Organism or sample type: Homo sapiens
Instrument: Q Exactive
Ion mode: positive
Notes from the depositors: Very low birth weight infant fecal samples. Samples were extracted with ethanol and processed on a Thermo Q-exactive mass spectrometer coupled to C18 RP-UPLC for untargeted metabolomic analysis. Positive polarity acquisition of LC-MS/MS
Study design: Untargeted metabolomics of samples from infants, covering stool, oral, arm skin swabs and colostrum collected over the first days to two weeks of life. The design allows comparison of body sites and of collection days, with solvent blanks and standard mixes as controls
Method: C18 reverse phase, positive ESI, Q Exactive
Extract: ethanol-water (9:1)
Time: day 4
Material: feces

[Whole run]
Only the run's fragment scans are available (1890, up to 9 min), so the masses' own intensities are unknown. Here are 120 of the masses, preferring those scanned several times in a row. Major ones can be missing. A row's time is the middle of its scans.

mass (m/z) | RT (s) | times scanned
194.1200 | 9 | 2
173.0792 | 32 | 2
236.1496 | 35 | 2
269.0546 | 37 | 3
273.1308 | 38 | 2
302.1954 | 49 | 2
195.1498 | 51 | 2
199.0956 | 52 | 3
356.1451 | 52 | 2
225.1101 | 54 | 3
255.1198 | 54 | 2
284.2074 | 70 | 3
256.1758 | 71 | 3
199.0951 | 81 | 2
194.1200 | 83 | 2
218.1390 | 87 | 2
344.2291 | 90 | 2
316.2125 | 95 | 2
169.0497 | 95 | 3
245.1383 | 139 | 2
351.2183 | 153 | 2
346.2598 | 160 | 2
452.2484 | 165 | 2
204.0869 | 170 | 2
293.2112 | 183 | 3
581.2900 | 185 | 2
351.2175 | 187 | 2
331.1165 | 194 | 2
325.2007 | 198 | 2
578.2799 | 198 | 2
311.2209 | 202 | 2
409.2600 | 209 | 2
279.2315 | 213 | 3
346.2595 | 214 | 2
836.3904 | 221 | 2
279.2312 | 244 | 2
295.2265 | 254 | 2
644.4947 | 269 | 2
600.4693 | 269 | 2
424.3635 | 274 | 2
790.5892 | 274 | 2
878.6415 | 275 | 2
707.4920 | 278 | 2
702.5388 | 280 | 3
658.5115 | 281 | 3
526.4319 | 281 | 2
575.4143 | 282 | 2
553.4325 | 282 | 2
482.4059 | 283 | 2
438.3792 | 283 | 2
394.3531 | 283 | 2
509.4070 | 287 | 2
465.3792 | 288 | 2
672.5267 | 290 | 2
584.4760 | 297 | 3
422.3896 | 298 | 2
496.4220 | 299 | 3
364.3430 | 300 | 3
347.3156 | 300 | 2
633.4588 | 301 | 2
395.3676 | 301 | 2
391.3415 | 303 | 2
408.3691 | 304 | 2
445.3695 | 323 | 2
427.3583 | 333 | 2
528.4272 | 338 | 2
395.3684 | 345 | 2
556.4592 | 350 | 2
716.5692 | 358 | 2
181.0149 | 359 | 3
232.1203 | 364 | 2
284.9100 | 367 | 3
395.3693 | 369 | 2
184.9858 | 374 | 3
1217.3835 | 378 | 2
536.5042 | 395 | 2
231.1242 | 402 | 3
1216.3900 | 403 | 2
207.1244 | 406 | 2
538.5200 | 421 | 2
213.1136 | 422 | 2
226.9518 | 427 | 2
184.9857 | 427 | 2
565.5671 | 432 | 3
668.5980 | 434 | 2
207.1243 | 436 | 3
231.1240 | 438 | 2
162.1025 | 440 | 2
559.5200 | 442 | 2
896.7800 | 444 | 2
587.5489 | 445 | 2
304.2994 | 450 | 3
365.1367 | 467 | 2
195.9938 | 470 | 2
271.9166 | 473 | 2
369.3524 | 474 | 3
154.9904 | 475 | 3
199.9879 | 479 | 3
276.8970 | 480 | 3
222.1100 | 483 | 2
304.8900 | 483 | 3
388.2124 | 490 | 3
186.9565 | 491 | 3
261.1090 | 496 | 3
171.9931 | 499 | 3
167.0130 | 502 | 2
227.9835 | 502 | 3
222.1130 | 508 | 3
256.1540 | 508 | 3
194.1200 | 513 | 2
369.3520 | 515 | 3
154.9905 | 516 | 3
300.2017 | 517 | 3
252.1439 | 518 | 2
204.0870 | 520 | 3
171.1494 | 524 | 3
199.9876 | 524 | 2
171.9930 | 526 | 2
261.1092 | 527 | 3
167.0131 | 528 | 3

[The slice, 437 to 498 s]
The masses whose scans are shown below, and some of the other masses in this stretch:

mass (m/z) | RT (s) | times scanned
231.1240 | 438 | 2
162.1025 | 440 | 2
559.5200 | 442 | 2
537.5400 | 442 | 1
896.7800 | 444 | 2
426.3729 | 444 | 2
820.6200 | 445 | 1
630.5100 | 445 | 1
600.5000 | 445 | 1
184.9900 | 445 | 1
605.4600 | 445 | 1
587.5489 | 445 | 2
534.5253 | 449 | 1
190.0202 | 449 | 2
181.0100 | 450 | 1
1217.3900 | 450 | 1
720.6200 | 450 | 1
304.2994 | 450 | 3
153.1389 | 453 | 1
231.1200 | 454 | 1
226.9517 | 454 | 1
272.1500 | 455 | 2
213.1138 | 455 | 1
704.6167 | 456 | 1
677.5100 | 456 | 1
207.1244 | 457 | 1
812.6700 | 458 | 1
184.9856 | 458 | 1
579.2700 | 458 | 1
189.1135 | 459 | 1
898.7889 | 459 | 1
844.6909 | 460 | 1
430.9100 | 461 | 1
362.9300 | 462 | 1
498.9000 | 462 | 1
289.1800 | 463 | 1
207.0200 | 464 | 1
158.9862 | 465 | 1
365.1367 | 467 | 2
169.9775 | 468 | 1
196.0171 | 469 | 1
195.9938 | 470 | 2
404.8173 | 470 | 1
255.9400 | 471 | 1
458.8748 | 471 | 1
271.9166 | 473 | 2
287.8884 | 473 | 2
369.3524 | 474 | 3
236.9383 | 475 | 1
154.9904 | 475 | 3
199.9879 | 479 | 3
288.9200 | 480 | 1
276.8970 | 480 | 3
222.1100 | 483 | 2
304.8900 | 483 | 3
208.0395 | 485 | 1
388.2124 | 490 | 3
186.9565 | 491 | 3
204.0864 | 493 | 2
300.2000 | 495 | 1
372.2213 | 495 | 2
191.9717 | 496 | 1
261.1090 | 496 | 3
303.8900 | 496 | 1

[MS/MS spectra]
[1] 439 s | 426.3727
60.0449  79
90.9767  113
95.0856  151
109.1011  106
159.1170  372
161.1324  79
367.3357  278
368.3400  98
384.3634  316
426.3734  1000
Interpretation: Best ion formula, uncertain: C29H48NO+. This scan alone may not settle the call. Estimated probability 0.73.
Fragment ions: 426.3734 C29H48NO+ (precursor); 384.3634 C27H46N+ (loss of C2H2O); 367.3357 C27H43+ (loss of C2H5NO); 161.1324 C12H17+; 159.1170 C12H15+; 109.1011 C8H13+; 95.0856 C7H11+; 60.0449 C2H6NO+

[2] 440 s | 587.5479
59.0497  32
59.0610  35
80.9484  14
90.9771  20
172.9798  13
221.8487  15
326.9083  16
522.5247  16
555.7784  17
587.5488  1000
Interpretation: Composition C36H72N2NaO2+; not identified further. Another ion of the same compound would help confirm this.

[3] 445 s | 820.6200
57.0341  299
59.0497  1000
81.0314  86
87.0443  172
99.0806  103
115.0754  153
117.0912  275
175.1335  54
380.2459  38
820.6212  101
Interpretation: Low-mass fragments fit 99.0806 C6H11O+, 87.0443 C4H7O2+, 59.0497 C3H7O+, 57.0341 C3H5O+. No formula scored well. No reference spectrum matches.

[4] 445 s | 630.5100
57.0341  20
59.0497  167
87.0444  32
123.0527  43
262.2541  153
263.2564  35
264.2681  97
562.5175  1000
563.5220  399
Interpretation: Reads as inorganic or metal-containing ion. Estimated probability 0.80.

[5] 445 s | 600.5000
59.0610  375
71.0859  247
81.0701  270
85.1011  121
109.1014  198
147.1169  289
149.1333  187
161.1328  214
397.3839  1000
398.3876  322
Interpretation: Likely formula C38H62O4 ([M+NH4]+, ion C38H66NO4+). This scan alone may not settle the call. Estimated probability 0.71.
Fragment ions: 397.3839 C29H49+; 161.1328 C12H17+; 149.1333 C11H17+; 147.1169 C11H15+; 109.1014 C8H13+; 85.1011 C6H13+; 81.0701 C6H9+; 71.0859 C5H11+

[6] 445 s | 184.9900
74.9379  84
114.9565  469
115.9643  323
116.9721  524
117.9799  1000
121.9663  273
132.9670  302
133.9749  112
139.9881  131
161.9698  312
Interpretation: Reads as inorganic or metal-containing ion. Estimated probability 0.80.

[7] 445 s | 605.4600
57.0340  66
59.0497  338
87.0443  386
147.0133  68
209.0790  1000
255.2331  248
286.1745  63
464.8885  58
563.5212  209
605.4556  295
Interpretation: Low-mass fragments fit 87.0443 C4H7O2+, 59.0497 C3H7O+, 57.0340 C3H5O+. No formula scored well. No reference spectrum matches.

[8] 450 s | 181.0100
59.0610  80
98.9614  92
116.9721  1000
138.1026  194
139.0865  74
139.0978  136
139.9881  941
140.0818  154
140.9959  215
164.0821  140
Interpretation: No formula scored well. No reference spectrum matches.

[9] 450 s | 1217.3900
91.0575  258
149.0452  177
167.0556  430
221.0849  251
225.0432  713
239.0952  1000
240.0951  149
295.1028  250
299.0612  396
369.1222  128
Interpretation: Reads as siloxane background ion. Estimated probability 0.95.

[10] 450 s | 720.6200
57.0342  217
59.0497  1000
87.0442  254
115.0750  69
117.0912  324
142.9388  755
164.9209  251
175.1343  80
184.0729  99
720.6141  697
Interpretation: Low-mass fragments fit 117.0912 C6H13O2+, 87.0442 C4H7O2+, 59.0497 C3H7O+, 57.0342 C3H5O+. No formula scored well. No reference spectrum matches.

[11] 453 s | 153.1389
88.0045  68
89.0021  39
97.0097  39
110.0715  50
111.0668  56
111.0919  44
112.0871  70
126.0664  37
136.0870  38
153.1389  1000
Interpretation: Best ion formula, uncertain: C9H17N2+. This scan alone may not settle the call.

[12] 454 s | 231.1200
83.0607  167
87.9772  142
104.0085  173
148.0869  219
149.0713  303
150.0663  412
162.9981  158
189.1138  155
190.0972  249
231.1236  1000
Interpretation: Low-mass fragments fit 148.0869 C8H10N3+, 83.0607 C4H7N2+. No formula scored well. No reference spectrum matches.

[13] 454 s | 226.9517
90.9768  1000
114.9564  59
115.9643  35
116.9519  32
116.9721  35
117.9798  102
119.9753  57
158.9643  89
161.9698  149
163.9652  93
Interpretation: Reads as salt cluster ion. Estimated probability 0.80.

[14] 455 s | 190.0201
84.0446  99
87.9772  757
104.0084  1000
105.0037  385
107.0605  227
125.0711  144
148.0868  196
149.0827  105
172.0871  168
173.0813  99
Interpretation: No formula scored well. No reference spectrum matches.

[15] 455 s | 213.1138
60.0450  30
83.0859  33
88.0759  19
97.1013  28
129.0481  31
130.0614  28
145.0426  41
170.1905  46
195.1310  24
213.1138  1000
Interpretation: Best ion formula, uncertain: C12H13N4+. Another ion of the same compound would help confirm this.

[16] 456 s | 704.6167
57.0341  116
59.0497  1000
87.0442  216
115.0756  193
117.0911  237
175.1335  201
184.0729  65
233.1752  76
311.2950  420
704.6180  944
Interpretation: Probably Cer 42:1;O4, C42H83NO5, as [M+Na]+. Another ion of the same compound would help confirm this. Estimated probability 0.85.
Fragment ions: 704.6180 C42H83NNaO5+ (precursor); 311.2950 C20H39O2+; 233.1752 C12H25O4+; 175.1335 C9H19O3+; 117.0911 C6H13O2+; 115.0756 C6H11O2+; 87.0442 C4H7O2+; 59.0497 C3H7O+; 57.0341 C3H5O+

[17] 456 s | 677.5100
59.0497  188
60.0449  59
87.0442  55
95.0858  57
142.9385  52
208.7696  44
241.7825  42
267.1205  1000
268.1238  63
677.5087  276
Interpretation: Low-mass fragments fit 95.0858 C7H11+, 87.0442 C4H7O2+, 60.0449 C2H6NO+, 59.0497 C3H7O+. Ranked ion formulas (unconfirmed): C39H69N2O7+ 0.30. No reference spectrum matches.

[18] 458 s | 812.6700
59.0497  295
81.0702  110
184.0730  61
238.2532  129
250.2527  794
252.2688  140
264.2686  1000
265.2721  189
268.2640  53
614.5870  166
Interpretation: Low-mass fragments fit 81.0702 C6H9+, 59.0497 C3H7O+. No formula scored well. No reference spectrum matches.

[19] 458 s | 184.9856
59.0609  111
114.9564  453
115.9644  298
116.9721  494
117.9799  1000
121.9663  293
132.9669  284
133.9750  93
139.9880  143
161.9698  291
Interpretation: Reads as inorganic or metal-containing ion. Estimated probability 0.80.

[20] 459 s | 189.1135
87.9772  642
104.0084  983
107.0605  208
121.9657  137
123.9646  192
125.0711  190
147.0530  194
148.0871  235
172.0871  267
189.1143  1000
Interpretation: Best ion formula, uncertain: C10H13N4+. May be an in-source fragment.

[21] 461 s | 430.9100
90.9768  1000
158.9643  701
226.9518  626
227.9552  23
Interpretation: Reads as salt cluster ion. Estimated probability 0.80.

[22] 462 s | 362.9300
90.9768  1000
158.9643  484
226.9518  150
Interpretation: Reads as salt cluster ion. Estimated probability 0.97.

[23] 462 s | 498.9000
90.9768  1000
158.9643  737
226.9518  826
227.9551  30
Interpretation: Reads as salt cluster ion. Estimated probability 0.96.

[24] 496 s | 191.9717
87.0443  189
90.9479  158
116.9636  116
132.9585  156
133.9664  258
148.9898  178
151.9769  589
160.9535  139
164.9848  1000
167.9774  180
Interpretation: Reads as inorganic or metal-containing ion. Estimated probability 0.80.

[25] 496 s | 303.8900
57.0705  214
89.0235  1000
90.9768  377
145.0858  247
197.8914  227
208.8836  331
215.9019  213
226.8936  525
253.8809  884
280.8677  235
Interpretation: Reads as inorganic or metal-containing ion. Estimated probability 0.65.

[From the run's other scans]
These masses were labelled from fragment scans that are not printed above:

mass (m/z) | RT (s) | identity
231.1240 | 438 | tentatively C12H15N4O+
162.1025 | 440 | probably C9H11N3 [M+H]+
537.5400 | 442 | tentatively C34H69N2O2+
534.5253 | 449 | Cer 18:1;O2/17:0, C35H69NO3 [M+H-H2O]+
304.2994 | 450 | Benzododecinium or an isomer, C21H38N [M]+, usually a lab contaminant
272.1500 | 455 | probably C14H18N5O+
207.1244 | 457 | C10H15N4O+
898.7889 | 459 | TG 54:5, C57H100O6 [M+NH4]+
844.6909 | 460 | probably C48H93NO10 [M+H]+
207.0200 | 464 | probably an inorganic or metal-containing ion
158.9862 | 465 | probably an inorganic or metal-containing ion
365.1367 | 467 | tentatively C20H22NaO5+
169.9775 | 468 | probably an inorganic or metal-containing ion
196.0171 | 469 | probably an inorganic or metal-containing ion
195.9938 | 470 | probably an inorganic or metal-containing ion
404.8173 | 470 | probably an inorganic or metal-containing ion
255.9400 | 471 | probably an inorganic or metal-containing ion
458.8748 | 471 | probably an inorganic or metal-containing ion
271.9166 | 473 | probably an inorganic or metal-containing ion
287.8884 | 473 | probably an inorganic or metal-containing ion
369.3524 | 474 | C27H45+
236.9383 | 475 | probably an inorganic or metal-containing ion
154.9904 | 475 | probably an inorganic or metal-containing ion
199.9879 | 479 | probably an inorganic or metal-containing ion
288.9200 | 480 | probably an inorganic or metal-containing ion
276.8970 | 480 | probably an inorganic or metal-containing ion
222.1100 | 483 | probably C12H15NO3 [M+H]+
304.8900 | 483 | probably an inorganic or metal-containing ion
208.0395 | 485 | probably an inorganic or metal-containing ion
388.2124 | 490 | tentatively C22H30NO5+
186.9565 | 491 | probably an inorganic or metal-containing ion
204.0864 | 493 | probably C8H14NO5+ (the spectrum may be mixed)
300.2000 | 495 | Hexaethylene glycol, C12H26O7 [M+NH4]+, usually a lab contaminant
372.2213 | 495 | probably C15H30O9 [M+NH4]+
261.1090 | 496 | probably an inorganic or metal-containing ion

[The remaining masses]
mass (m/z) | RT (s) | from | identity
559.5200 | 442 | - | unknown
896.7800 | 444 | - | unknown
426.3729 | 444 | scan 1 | tentatively C29H48NO+
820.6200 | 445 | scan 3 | unknown
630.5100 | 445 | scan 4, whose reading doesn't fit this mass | unknown
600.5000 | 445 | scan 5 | probably C38H62O4 [M+NH4]+
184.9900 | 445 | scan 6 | probably an inorganic or metal-containing ion
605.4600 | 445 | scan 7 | unknown
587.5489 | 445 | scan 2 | probably C36H72N2NaO2+
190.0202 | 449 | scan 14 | unknown
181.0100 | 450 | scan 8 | unknown
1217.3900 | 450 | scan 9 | probably a siloxane background ion
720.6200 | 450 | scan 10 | unknown
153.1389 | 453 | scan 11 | tentatively C9H17N2+
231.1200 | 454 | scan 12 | unknown
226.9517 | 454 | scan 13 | probably a salt cluster ion
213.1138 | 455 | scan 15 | tentatively C12H13N4+
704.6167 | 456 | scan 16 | likely Cer 42:1;O4, C42H83NO5 [M+Na]+
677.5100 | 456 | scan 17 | unknown
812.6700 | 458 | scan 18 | unknown
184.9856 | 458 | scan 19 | probably an inorganic or metal-containing ion
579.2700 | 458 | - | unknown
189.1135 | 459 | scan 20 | tentatively C10H13N4+
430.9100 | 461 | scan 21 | probably a salt cluster ion
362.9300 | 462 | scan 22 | probably a salt cluster ion
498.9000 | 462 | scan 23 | probably a salt cluster ion
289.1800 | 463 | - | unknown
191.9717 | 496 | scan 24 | probably an inorganic or metal-containing ion
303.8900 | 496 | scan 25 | probably an inorganic or metal-containing ion